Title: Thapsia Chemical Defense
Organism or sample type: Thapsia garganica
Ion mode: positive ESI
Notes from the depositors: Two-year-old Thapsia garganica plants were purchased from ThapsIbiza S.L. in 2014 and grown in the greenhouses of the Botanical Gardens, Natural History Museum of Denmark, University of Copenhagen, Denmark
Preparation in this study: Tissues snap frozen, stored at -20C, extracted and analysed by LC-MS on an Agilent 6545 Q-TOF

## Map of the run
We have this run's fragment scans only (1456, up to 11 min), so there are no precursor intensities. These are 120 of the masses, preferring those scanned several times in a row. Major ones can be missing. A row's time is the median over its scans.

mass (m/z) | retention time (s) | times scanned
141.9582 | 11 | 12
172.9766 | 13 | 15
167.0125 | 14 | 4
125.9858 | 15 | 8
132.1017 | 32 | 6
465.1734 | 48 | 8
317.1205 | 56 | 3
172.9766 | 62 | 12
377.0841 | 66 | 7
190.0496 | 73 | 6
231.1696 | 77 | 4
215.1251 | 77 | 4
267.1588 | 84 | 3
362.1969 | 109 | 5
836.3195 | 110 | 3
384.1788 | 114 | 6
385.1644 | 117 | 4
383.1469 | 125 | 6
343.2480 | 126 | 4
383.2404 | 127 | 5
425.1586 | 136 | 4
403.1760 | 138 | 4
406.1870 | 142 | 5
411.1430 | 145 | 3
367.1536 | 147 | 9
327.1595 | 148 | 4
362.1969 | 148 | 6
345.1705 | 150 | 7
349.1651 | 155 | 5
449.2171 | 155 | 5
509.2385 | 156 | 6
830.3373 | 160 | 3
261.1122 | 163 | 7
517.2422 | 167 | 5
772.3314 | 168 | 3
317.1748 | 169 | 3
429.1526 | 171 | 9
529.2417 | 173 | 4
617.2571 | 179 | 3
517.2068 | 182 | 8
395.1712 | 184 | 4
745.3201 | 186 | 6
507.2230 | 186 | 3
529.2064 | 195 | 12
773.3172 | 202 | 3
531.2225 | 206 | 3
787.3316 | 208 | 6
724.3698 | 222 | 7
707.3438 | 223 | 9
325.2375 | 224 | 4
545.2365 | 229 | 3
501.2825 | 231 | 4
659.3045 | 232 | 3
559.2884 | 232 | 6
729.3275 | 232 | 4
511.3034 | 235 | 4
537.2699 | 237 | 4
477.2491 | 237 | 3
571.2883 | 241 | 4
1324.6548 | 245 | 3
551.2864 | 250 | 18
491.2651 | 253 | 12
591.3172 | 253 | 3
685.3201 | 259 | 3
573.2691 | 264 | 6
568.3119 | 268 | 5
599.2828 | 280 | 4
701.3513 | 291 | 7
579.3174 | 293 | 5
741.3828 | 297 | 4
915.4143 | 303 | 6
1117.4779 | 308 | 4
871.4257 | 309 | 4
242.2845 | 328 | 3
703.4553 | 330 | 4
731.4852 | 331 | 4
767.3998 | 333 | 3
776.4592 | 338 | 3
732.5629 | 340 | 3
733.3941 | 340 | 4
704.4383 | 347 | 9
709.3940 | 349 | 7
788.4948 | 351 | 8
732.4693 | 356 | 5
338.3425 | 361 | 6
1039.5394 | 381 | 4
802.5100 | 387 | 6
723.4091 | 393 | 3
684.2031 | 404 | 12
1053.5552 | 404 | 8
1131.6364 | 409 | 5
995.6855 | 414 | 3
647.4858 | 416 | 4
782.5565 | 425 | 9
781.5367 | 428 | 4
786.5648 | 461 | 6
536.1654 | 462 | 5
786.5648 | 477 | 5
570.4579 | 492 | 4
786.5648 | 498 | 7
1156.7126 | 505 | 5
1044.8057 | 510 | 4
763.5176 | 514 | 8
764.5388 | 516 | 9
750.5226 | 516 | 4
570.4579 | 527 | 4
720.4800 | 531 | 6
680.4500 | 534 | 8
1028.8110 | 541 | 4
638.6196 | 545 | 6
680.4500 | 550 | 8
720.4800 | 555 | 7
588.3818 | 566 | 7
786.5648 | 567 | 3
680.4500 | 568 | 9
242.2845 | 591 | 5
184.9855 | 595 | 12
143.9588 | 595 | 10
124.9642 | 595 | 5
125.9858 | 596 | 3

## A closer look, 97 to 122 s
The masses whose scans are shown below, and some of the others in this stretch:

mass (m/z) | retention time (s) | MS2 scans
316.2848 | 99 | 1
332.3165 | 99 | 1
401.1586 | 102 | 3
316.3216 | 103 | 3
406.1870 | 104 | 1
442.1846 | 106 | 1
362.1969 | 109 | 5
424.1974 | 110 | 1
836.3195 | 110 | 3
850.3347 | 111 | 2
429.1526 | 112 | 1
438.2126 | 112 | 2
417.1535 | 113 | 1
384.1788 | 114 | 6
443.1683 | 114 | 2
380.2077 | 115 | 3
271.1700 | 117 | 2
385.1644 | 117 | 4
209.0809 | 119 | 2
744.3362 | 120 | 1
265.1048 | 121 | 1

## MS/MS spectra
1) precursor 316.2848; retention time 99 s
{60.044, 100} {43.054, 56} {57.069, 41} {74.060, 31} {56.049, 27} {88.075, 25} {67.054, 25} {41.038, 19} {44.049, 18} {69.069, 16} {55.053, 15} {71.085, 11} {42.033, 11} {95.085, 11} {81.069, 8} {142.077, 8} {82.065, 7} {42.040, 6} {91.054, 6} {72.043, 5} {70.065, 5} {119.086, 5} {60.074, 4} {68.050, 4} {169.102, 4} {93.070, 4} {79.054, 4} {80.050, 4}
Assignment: C18H38NO3+; most likely C18H37NO3 as [M+H]+. No structure assigned.
Assigned peaks:
- 119.086 = C9H11+
- 95.085 = C7H11+
- 93.070 = C7H9+
- 91.054 = C7H7+
- 88.075 = C4H10NO+
- 82.065 = C5H8N+
- 81.069 = C6H9+
- 74.060 = C3H8NO+
- 72.043 = C3H6NO+
- 71.085 = C5H11+
- 70.065 = C4H8N+
- 69.069 = C5H9+
- 68.050 = C4H6N+
- 67.054 = C5H7+
- 60.044 = C2H6NO+
- 57.069 = C4H9+
- 56.049 = C3H6N+
- 55.053 = C4H7+
- 44.049 = C2H6N+
- 43.054 = C3H7+
- 42.033 = C2H4N+
- 41.038 = C3H5+

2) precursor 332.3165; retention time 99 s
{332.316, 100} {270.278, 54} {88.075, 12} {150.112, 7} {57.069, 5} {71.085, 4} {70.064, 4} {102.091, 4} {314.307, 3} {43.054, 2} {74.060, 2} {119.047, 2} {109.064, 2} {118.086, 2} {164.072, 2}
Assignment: C19H42NO3+; most likely C19H41NO3 as [M+H]+. No structure assigned.
Ranked candidates for C19H41NO3 [M+H]+:
- CCCCCCCCCCCCCN(CCO)CCOCCO (in silico), p=20%
- none of these, p=80%
Assigned peaks:
- 332.316 = C19H42NO3+ precursor
- 270.278 = C17H36NO+ loss of C2H6O2
- 150.112 = C6H16NO3+
- 102.091 = C5H12NO+
- 88.075 = C4H10NO+
- 71.085 = C5H11+
- 70.064 = C4H8N+
- 57.069 = C4H9+
- 43.054 = C3H7+

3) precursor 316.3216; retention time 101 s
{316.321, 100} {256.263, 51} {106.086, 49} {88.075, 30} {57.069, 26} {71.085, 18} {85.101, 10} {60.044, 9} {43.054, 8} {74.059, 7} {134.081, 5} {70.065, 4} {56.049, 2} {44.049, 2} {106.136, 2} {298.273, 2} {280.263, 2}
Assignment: C19H42NO2+; most likely C19H41NO2 as [M+H]+. No structure assigned.
Assigned peaks:
- 316.321 = C19H42NO2+ precursor
- 256.263 = C16H34NO+ loss of C3H8O
- 106.086 = C4H12NO2+
- 88.075 = C4H10NO+
- 85.101 = C6H13+
- 74.059 = C3H8NO+
- 71.085 = C5H11+
- 70.065 = C4H8N+
- 60.044 = C2H6NO+
- 57.069 = C4H9+
- 43.054 = C3H7+

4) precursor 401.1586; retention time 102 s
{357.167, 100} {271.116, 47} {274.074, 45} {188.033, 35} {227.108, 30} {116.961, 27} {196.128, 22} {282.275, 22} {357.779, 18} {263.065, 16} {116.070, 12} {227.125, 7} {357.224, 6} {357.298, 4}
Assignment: Ion formula probably C20H26NaO7+. This scan alone may not settle the call.

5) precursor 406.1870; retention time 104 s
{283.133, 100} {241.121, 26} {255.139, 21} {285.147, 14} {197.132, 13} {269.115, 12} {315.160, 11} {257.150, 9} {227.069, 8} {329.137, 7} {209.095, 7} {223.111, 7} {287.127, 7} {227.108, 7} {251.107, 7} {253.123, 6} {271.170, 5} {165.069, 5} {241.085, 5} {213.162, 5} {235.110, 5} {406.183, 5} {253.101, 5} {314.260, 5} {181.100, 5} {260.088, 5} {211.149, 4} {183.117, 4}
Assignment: Probably not a sample metabolite as such: calcium adduct ion, CaC17H34O8+.

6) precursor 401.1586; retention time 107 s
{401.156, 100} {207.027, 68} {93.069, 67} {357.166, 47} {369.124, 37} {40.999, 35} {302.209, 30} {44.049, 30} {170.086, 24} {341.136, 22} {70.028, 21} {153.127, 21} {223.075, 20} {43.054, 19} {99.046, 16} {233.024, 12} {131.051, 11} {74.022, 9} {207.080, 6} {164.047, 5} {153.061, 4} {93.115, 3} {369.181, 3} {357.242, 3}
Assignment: Ion formula probably C20H26NaO7+. This scan alone may not settle the call.
Assigned peaks:
- 401.156 = C20H26NaO7+ precursor
- 357.166 = C19H26NaO5+ loss of CO2
- 207.080 = C15H11O+
- 207.027 = C10H7O5+
- 153.127 = C10H17O+
- 93.069 = C7H9+
- 43.054 = C3H7+
- 40.999 = H2NaO+

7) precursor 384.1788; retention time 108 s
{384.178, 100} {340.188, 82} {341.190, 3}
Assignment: Ion formula probably C20H27NNaO5+.
Assigned peaks:
- 384.178 = C20H27NNaO5+ precursor
- 340.188 = C19H27NNaO3+ loss of CO2

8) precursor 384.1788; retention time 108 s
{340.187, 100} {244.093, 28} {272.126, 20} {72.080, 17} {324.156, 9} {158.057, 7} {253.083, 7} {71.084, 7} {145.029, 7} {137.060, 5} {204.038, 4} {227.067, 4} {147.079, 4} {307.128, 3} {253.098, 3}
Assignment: Ion formula probably C20H27NNaO5+. This scan alone may not settle the call.
Assigned peaks:
- 340.187 = C19H27NNaO3+ loss of CO2
- 324.156 = C18H23NNaO3+ loss of C2H4O2
- 253.083 = C14H14NaO3+
- 244.093 = C12H15NNaO3+
- 227.067 = C12H12NaO3+
- 158.057 = C8H9NNaO+
- 137.060 = C8H9O2+
- 72.080 = C4H10N+
- 71.084 = C5H11+

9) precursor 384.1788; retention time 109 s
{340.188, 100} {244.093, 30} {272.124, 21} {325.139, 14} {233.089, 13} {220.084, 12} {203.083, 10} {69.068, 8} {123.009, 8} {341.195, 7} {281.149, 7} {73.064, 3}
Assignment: Ion formula probably C20H27NNaO5+. This scan alone may not settle the call.
Assigned peaks:
- 340.188 = C19H27NNaO3+ loss of CO2
- 325.139 = C18H22NaO4+ loss of C2H5NO
- 281.149 = C17H22NaO2+
- 272.124 = C14H19NNaO3+
- 244.093 = C12H15NNaO3+
- 220.084 = C14H13NaO+•

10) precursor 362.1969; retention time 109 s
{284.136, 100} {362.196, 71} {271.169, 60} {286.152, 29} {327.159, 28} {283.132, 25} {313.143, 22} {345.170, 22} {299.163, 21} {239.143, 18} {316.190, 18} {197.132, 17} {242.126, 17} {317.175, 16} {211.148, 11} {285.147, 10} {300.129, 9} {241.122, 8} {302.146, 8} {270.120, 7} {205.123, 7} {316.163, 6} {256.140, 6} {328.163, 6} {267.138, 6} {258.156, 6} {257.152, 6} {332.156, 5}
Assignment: Ion formula probably C20H28NO5+.
Assigned peaks:
- 362.196 = C20H28NO5+ precursor
- 345.170 = C20H25O5+ loss of NH3
- 327.159 = C20H23O4+ loss of H2O + NH3
- 317.175 = C19H25O4+ loss of CH3NO
- 316.190 = C19H26NO3+ loss of CH2O2
- 313.143 = C19H21O4+
- 299.163 = C19H23O3+ loss of CH5NO2
- 285.147 = C18H21O3+ loss of C2H7NO2
- 283.132 = C18H19O3+
- 271.169 = C18H23O2+ loss of C2H5NO3
- 267.138 = C18H19O2+
- 257.152 = C17H21O2+
- 241.122 = C16H17O2+
- 239.143 = C17H19O+
- 211.148 = C16H19+
- 205.123 = C13H17O2+
- 197.132 = C15H17+

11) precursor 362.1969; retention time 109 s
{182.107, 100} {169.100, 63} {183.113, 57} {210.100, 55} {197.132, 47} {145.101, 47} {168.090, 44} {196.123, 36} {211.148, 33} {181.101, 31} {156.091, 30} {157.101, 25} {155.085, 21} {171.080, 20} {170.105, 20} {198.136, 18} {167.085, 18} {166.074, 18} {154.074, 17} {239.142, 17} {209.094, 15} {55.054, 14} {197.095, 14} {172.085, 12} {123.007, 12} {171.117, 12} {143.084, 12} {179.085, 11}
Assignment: Probably not a sample metabolite as such: calcium adduct ion, CaC16H34O6+.

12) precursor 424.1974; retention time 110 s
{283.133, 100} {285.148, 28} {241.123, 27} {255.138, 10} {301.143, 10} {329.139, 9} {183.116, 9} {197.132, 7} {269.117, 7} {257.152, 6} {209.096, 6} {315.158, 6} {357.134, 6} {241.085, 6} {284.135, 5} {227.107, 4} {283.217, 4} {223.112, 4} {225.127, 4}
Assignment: Likely metal adduct ion.

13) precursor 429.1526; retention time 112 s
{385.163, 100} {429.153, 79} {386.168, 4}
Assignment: Ion formula probably C21H26NaO8+. Another ion of the same compound would help confirm this.
Assigned peaks:
- 429.153 = C21H26NaO8+ precursor
- 385.163 = C20H26NaO6+ loss of CO2

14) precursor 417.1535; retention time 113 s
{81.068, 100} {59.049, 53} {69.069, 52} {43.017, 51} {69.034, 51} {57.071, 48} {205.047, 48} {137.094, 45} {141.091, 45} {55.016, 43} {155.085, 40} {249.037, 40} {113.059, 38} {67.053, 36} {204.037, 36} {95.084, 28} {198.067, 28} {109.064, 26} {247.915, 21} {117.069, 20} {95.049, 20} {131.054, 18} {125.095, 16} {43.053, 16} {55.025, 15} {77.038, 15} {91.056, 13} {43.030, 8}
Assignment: Fragments with one fitting formula: 155.085 C12H11+, 117.069 C9H9+, 77.038 C6H5+, 69.069 C5H9+, 59.049 C3H7O+, 57.071 C4H9+, 43.017 C2H3O+. Formula: undetermined. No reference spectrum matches.

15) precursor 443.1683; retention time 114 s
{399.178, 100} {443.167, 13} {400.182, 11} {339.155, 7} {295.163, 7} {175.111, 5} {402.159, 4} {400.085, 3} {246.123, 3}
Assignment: Ion formula probably C22H28NaO8+. This scan alone may not settle the call.
Assigned peaks:
- 443.167 = C22H28NaO8+ precursor
- 399.178 = C21H28NaO6+ loss of CO2
- 175.111 = C12H15O+

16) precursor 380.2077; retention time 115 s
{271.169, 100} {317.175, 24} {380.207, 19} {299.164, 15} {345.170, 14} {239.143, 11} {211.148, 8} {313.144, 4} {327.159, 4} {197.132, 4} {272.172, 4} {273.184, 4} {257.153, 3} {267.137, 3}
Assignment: C20H30NO6+; most likely C20H26O6 as [M+NH4]+. No structure assigned.
Ranked candidates for C20H26O6 [M+NH4]+:
- C=CC1(C)CCC2C(C)(C)C3C=C(CC(=O)OC)C2(OC3=O)C1C(=O)O, p=16%
- gibberellin A25, C=C1CC23CC1CCC2C1(C(=O)O)CCCC(C)(C(=O)O)C1C3C(=O)O, p=9%
- C=C1CC23CC1CCC2C12CC(OC)C(O)C(C)(C(=O)O1)C2C3C(=O)O, p=7%
- none of these, p=68%
Assigned peaks:
- 380.207 = C20H30NO6+ precursor
- 345.170 = C20H25O5+ loss of H2O + NH3
- 327.159 = C20H23O4+ loss of 2 H2O + NH3
- 317.175 = C19H25O4+ loss of CH5NO2
- 313.144 = C19H21O4+
- 299.164 = C19H23O3+
- 271.169 = C18H23O2+
- 239.143 = C17H19O+
- 211.148 = C16H19+
- 197.132 = C15H17+

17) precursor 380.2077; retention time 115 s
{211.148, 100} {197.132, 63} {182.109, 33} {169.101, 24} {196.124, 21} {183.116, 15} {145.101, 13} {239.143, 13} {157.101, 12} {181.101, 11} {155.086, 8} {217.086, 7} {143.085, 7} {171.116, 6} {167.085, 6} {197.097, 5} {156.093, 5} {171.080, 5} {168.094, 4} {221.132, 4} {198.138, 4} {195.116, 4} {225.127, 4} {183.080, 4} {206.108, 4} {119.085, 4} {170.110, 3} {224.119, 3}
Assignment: Ion formula probably C20H30NO6+.
Assigned peaks:
- 239.143 = C17H19O+
- 221.132 = C17H17+
- 217.086 = C13H13O3+
- 211.148 = C16H19+
- 197.132 = C15H17+
- 197.097 = C14H13O+
- 196.124 = C15H16+•
- 183.116 = C14H15+
- 182.109 = C14H14+•
- 181.101 = C14H13+
- 171.116 = C13H15+
- 171.080 = C12H11O+
- 169.101 = C13H13+
- 167.085 = C13H11+
- 157.101 = C12H13+
- 155.086 = C12H11+
- 145.101 = C11H13+
- 143.085 = C11H11+

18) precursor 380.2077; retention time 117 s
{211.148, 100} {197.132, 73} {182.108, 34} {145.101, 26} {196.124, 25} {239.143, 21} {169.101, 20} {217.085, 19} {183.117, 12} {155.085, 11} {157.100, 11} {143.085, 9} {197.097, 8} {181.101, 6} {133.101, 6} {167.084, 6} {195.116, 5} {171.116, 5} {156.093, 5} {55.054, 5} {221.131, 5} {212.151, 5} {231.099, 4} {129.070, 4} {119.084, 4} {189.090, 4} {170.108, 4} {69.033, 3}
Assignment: Ion formula probably C20H30NO6+.
Assigned peaks:
- 239.143 = C17H19O+
- 221.131 = C17H17+
- 217.085 = C13H13O3+
- 211.148 = C16H19+
- 197.132 = C15H17+
- 197.097 = C14H13O+
- 196.124 = C15H16+•
- 195.116 = C15H15+
- 183.117 = C14H15+
- 182.108 = C14H14+•
- 181.101 = C14H13+
- 171.116 = C13H15+
- 169.101 = C13H13+
- 167.084 = C13H11+
- 157.100 = C12H13+
- 155.085 = C12H11+
- 145.101 = C11H13+
- 143.085 = C11H11+
- 133.101 = C10H13+
- 55.054 = C4H7+

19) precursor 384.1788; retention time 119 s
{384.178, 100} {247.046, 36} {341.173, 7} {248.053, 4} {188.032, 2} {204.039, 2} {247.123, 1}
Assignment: C20H27NNaO5+; most likely C20H27NO5 as [M+Na]+. No structure assigned.

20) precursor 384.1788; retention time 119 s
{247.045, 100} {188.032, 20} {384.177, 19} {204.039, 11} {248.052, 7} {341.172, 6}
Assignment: C20H27NNaO5+; most likely C20H27NO5 as [M+Na]+. No structure assigned.
Assigned peaks:
- 384.177 = C20H27NNaO5+ precursor
- 341.172 = C19H26NaO4+ loss of HNCO
- 248.052 = C10H11NNaO5+
- 204.039 = C9H9NaO4+•
- 188.032 = C8H7NNaO3+

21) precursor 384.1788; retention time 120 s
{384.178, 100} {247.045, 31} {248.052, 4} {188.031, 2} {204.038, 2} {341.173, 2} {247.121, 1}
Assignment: C20H27NNaO5+; most likely C20H27NO5 as [M+Na]+. No structure assigned.
Assigned peaks:
- 384.178 = C20H27NNaO5+ precursor
- 341.173 = C19H26NaO4+ loss of HNCO
- 248.052 = C10H11NNaO5+
- 188.031 = C8H7NNaO3+

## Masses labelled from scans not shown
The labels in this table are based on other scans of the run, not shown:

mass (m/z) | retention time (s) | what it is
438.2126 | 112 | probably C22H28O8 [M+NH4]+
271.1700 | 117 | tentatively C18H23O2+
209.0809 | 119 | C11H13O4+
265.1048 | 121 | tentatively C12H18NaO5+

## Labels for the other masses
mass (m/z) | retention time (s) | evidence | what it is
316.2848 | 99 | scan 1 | probably C18H37NO3 [M+H]+
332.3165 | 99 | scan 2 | probably C19H41NO3 [M+H]+
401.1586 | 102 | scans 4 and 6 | tentatively C20H26NaO7+
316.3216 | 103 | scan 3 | probably C19H41NO2 [M+H]+
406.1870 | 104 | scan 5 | probably a calcium adduct ion
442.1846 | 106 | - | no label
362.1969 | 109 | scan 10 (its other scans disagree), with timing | probably [M+H]+ of the molecule that gives 384.1788 (C20H27NO5)
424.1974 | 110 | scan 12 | probably a metal adduct ion
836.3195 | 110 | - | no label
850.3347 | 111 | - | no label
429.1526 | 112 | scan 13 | tentatively C21H26NaO8+
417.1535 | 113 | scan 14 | no label
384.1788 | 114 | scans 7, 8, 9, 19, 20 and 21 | probably C20H27NO5 [M+Na]+
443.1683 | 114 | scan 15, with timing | probably [M+Na]+ of the molecule that gives 438.2126 (C22H28O8)
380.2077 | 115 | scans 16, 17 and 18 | probably C20H26O6 [M+NH4]+
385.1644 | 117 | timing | probably [M+Na]+ of the molecule that gives 380.2077 (C20H26O6)
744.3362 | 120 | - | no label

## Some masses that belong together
- At 112 s, 2 masses probably come from one molecule, C22H28O8: 438.2126 [M+NH4]+ and 443.1683 [M+Na]+.
- At 114 s, 2 masses probably come from one molecule, C20H27NO5: 384.1788 [M+Na]+ and 362.1969 [M+H]+.
- At 115 s, 2 masses probably come from one molecule, C20H26O6: 380.2077 [M+NH4]+ and 385.1644 [M+Na]+.